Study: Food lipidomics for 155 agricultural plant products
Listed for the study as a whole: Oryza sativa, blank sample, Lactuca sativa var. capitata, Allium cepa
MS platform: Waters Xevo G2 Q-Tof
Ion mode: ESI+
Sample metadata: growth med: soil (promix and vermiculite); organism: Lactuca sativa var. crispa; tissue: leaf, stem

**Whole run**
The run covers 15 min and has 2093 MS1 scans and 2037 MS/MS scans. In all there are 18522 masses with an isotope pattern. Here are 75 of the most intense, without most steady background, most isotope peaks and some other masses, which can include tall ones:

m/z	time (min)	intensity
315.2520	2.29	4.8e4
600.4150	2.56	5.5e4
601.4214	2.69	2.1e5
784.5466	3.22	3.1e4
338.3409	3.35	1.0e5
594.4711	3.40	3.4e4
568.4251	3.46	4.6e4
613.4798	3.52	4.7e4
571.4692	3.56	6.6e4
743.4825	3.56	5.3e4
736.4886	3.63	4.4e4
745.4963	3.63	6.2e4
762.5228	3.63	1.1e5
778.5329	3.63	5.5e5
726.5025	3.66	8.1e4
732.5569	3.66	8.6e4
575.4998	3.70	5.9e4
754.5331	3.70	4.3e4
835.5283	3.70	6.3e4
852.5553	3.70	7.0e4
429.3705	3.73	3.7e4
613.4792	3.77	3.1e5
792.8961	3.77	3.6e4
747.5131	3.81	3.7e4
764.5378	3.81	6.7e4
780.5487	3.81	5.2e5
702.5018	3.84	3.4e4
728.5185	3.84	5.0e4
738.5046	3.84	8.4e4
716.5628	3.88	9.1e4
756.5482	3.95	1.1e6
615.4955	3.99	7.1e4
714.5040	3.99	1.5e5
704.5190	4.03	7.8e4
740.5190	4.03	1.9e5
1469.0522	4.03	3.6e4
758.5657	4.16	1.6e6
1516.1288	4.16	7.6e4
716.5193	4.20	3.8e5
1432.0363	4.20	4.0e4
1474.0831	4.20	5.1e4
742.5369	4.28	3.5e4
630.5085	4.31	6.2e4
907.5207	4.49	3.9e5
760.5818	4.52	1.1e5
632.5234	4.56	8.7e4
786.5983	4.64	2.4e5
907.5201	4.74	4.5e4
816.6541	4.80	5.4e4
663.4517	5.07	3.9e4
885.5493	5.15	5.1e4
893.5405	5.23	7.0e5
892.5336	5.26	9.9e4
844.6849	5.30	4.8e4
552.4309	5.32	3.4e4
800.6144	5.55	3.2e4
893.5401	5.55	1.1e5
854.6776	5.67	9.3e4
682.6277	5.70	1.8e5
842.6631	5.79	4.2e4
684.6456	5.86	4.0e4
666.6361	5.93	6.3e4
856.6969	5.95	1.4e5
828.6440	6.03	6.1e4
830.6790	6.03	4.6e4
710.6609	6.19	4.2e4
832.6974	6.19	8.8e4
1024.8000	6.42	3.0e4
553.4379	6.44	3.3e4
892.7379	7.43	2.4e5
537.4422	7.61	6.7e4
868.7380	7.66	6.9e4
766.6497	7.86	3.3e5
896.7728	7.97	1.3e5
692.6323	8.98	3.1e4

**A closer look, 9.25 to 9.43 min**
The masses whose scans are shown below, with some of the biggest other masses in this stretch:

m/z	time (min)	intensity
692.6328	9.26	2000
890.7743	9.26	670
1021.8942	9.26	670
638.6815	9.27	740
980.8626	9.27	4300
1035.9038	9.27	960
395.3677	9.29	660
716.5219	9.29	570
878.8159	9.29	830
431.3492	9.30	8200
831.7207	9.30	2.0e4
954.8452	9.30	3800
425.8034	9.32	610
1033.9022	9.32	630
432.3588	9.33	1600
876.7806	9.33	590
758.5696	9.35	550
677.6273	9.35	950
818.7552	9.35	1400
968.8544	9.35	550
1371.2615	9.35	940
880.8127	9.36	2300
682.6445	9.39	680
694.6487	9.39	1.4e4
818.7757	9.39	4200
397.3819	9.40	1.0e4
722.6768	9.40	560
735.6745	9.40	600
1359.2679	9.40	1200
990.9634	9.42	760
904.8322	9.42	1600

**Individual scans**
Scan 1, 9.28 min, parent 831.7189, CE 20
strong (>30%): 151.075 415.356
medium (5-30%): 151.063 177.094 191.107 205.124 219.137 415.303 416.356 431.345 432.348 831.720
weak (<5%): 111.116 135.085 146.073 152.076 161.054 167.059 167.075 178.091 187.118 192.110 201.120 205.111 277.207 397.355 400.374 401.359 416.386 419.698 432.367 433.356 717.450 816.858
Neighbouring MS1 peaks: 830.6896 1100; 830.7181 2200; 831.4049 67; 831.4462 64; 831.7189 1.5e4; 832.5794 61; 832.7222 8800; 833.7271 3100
Peaks explained: 415.356 C28H47O2+, 151.075 C9H11O2+. Tentative composition C56H95O4+.

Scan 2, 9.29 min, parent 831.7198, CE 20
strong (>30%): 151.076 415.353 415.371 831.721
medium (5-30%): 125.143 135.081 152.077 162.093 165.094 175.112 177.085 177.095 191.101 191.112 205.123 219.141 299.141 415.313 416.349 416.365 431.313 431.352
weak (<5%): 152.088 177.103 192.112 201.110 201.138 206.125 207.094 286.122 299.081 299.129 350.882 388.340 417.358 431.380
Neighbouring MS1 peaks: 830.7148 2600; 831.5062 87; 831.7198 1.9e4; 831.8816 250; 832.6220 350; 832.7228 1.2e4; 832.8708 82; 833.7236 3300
Tentative composition C56H95O4+. This scan alone may not settle the call.

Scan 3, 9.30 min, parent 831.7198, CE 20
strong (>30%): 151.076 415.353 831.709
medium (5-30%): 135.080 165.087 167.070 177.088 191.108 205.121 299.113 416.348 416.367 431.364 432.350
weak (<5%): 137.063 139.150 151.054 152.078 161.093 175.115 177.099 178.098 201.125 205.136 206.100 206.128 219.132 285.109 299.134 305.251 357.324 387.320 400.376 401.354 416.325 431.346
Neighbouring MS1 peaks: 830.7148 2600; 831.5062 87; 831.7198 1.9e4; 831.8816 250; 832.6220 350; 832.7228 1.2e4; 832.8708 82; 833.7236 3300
Tentative composition C56H95O4+. This scan alone may not settle the call.

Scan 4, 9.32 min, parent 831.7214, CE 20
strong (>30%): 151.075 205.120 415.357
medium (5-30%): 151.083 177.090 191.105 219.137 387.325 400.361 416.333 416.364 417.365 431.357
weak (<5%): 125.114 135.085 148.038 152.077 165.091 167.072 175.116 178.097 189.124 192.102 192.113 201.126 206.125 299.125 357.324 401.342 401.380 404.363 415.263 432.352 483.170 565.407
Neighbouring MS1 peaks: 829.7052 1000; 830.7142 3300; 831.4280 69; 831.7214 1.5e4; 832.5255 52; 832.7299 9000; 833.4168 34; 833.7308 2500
Peaks explained: 415.357 C28H47O2+, 177.090 C11H13O2+, 151.075 C9H11O2+. Tentative composition C56H95O4+.

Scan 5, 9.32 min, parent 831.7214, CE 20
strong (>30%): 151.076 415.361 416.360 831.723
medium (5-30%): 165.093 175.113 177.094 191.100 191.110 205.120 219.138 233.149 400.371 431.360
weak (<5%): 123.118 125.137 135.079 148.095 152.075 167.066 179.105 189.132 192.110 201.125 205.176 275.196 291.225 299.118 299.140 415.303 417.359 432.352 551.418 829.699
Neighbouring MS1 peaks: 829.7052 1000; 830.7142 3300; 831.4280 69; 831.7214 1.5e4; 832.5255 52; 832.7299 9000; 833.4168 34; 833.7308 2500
Tentative composition C56H95O4+. Another ion of the same compound would help confirm this.

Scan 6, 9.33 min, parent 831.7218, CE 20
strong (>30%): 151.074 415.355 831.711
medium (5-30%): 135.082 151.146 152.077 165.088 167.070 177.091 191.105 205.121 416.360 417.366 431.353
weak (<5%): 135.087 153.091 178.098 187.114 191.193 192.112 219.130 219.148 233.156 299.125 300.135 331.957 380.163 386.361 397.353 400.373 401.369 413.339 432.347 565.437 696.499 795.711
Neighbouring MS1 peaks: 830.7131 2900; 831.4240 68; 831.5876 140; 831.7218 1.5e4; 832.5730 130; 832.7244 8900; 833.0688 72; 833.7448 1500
Assigned ions: 415.355 C28H47O2+, 205.121 C13H17O2+, 191.105 C12H15O2+, 151.074 C9H11O2+. Tentative composition C56H95O4+.

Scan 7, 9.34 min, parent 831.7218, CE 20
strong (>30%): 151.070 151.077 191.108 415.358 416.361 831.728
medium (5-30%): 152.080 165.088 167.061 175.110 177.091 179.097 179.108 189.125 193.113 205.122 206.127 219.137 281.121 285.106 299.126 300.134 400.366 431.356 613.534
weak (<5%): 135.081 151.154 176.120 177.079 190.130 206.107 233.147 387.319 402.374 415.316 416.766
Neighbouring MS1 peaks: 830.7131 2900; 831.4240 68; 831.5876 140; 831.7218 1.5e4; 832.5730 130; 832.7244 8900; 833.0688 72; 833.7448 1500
Tentative composition C56H95O4+. This scan alone may not settle the call.

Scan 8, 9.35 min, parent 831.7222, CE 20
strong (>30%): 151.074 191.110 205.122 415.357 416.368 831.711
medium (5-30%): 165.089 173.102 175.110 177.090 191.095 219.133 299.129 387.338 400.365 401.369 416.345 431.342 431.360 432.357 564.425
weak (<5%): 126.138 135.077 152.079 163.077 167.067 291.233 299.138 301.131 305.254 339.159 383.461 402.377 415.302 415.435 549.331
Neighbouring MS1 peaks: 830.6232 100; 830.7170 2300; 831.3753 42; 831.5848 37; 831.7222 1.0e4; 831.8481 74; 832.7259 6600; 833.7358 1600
Assigned ions: 415.357 C28H47O2+, 205.122 C13H17O2+, 177.090 C11H13O2+, 151.074 C9H11O2+. Tentative composition C56H95O4+.

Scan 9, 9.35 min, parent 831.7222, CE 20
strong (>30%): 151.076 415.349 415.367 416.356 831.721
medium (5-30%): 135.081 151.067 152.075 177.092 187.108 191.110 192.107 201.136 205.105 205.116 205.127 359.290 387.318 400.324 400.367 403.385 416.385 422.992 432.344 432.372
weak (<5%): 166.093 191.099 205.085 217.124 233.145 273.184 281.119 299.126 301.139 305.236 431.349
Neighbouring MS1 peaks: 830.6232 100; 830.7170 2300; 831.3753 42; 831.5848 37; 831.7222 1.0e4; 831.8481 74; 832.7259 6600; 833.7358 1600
Tentative composition C56H95O4+. This scan alone may not settle the call. Much of the strong signal is not assigned to this ion.

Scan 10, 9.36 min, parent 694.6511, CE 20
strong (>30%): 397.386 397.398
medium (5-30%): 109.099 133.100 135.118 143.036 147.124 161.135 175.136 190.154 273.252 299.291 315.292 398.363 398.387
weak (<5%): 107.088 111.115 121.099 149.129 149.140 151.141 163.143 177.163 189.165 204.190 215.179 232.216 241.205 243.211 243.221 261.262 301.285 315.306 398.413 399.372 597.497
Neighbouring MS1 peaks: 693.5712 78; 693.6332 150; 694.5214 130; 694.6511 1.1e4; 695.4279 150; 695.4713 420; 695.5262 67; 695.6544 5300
Peaks explained: 397.386 C29H49+, 243.211 C18H27+, 135.118 C10H15+, 133.100 C10H13+. [M+NH4]+ of C47H80O2; probably SE 29:1/18:2, CCCCCC=CCC=CCCCCCCCC(=O)OC1CCC2(C)C(=CCC3C2CCC2(C)C(C(C)CCC(CC)C(C)C)CCC32)C1 or a near isomer. Likely class: Steroids and steroid derivatives.
Candidates for C47H80O2 [M+NH4]+, with the chance of each:
- SE 29:1/18:2, CCCCCC=CCC=CCCCCCCCC(=O)OC1CCC2(C)C(=CCC3C2CCC2(C)C(C(C)CCC(CC)C(C)C)CCC32)C1 (0.14)
- CCC=CCC=CCC=CCCCCCCCC(=O)OC1CCC2(C)C(CCC3C2CCC2(C)C(C(C)CCC(CC)C(C)C)CCC32)C1 (0.12)
- CCCCCCC=CC=CCCCCCCCC(=O)OC1CCC2(C)C(=CCC3C2CCC2(C)C(C(C)CCC(CC)C(C)C)CCC32)C1 (0.10)
- CC=C(CCC(C)C1CCC2C3CC=C4CC(OC(=O)CCCCCCCC=CCCCCCCCC)CCC4(C)C3CCC12C)C(C)C (0.10)
- CCCCCCCCCC=CCCCCCCCC(=O)OC1CCC2(C)C(=CCC3C2CCC2(C)C(C(C)C=CC(C)C(C)C)CCC32)C1 (0.06)
- none of these (0.48)

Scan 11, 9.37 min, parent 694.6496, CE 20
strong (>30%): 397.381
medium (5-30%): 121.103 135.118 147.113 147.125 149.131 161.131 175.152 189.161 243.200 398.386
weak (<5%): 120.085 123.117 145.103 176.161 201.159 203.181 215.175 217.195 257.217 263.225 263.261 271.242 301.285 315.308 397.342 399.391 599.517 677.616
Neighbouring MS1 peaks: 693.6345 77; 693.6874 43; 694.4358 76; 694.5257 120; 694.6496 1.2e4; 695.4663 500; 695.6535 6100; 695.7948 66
Assigned product ions: 397.381 C29H49+, 161.131 C12H17+, 135.118 C10H15+. [M+NH4]+ of C47H80O2; probably SE 29:1/18:2, CCCCCC=CCC=CCCCCCCCC(=O)OC1CCC2(C)C(=CCC3C2CCC2(C)C(C(C)CCC(CC)C(C)C)CCC32)C1 or a near isomer. Likely class: Steroids and steroid derivatives.
Candidates for C47H80O2 [M+NH4]+, with the chance of each:
- SE 29:1/18:2, CCCCCC=CCC=CCCCCCCCC(=O)OC1CCC2(C)C(=CCC3C2CCC2(C)C(C(C)CCC(CC)C(C)C)CCC32)C1 (0.23)
- CC=C(CCC(C)C1CCC2C3CC=C4CC(OC(=O)CCCCCCCC=CCCCCCCCC)CCC4(C)C3CCC12C)C(C)C (0.19)
- CCCCCCC=CC=CCCCCCCCC(=O)OC1CCC2(C)C(=CCC3C2CCC2(C)C(C(C)CCC(CC)C(C)C)CCC32)C1 (0.10)
- CCCCCCCCCC=CCCCCCCCC(=O)OC1CCC2(C)C(=CCC3C2CCC2(C)C(C(C)C=CC(C)C(C)C)CCC32)C1 (0.05)
- none of these (0.43)

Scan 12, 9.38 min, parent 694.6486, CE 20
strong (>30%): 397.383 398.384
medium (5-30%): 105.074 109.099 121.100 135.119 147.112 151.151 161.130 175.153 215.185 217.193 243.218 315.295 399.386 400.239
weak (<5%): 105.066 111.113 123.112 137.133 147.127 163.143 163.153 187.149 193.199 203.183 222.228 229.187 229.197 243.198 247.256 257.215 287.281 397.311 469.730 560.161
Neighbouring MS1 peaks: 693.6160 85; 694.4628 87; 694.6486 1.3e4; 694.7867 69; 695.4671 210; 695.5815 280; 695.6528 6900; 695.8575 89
Assigned ions: 397.383 C29H49+, 217.193 C16H25+. C47H84NO2+; most likely C47H80O2 as [M+NH4]+. No structure assigned. Much of the strong signal is not assigned to this ion.

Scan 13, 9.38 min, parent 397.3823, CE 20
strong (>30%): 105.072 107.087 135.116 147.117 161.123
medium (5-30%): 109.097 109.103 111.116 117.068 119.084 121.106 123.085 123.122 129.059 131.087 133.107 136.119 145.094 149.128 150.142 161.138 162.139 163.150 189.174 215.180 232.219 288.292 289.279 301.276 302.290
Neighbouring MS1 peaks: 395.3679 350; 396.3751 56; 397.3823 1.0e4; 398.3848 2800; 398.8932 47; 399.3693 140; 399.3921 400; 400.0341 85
Fragment formulas: 147.117 C11H15+, 135.116 C10H15+, 119.084 C9H11+, 107.087 C8H11+. Tentative composition C29H49+. May be an in-source fragment.

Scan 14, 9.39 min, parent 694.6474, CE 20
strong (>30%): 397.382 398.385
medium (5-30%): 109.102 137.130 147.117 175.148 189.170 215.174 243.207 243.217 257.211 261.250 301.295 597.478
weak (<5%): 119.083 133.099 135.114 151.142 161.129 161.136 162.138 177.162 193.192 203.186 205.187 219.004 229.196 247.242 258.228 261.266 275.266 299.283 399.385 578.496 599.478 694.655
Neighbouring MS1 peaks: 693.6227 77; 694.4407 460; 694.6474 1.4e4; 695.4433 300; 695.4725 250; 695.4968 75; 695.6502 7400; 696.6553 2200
Assigned product ions: 397.382 C29H49+, 175.148 C13H19+, 147.117 C11H15+. C47H84NO2+; most likely C47H80O2 as [M+NH4]+. No structure assigned. Likely class: Steroids and steroid derivatives.
Candidates for C47H80O2 [M+NH4]+, with the chance of each:
- CC=C(CCC(C)C1CCC2C3CC=C4CC(OC(=O)CCCCCCCC=CCCCCCCCC)CCC4(C)C3CCC12C)C(C)C (0.14)
- SE 29:1/18:2, CCCCCC=CCC=CCCCCCCCC(=O)OC1CCC2(C)C(=CCC3C2CCC2(C)C(C(C)CCC(CC)C(C)C)CCC32)C1 (0.13)
- CCCCCCC=CC=CCCCCCCCC(=O)OC1CCC2(C)C(=CCC3C2CCC2(C)C(C(C)CCC(CC)C(C)C)CCC32)C1 (0.13)
- CCCCCC1CC1CC1CC1CCCCCCCC(=O)OC1CCC2(C)C(=CCC3C2CCC2(C)C(C(C)CCCC(C)C)CCC32)C1 (0.09)
- CCCCCCCCCC=CCCCCCCCC(=O)OC1CCC2(C)C(=CCC3C2CCC2(C)C(C(C)C=CC(C)C(C)C)CCC32)C1 (0.08)
- none of these (0.43)

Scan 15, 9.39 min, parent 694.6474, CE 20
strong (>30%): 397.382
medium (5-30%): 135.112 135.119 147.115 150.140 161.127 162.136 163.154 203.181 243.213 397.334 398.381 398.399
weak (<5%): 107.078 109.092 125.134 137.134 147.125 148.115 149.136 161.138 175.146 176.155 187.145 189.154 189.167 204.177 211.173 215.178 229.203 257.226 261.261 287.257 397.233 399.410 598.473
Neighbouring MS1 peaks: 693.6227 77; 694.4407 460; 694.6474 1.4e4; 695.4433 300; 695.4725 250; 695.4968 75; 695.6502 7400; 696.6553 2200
C47H84NO2+; most likely C47H80O2 as [M+NH4]+. No structure assigned. Likely class: Steroids and steroid derivatives.
Candidates for C47H80O2 [M+NH4]+, with the chance of each:
- CCCCCCC=CC=CCCCCCCCC(=O)OC1CCC2(C)C(=CCC3C2CCC2(C)C(C(C)CCC(CC)C(C)C)CCC32)C1 (0.14)
- SE 29:1/18:2, CCCCCC=CCC=CCCCCCCCC(=O)OC1CCC2(C)C(=CCC3C2CCC2(C)C(C(C)CCC(CC)C(C)C)CCC32)C1 (0.13)
- CC=C(CCC(C)C1CCC2C3CC=C4CC(OC(=O)CCCCCCCC=CCCCCCCCC)CCC4(C)C3CCC12C)C(C)C (0.13)
- CCCCCCCCCC=CCCCCCCCC(=O)OC1CCC2(C)C(=CCC3C2CCC2(C)C(C(C)C=CC(C)C(C)C)CCC32)C1 (0.08)
- CCCCCC1CC1CC1CC1CCCCCCCC(=O)OC1CCC2(C)C(=CCC3C2CCC2(C)C(C(C)CCCC(C)C)CCC32)C1 (0.07)
- none of these (0.45)

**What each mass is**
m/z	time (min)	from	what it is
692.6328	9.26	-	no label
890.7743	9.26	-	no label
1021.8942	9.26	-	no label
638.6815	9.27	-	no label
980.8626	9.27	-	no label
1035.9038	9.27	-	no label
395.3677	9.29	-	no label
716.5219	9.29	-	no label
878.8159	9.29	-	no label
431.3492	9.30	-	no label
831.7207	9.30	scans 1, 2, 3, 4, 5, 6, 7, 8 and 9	tentatively C56H95O4+
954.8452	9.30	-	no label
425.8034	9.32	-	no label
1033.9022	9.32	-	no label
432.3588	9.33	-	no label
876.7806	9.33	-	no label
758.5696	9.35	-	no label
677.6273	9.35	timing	probably [M+H]+ of the molecule that gives 694.6487 (likely SE 29:1/18:2 or an isomer)
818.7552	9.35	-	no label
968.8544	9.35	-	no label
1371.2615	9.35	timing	probably [2M+NH4]+ of the molecule that gives 694.6487 (likely SE 29:1/18:2 or an isomer)
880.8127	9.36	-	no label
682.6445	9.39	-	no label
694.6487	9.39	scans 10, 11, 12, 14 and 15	likely SE 29:1/18:2 or an isomer, C47H80O2 [M+NH4]+
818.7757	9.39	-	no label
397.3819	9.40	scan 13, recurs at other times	tentatively C29H49+ (perhaps background, or a peak's tail)
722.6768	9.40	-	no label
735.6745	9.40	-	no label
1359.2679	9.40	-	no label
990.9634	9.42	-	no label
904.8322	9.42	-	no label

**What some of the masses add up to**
- At 9.39 min, 3 masses probably come from one molecule, likely SE 29:1/18:2 or an isomer (C47H80O2): 694.6487 [M+NH4]+, 677.6273 [M+H]+ and 1371.2615 [2M+NH4]+.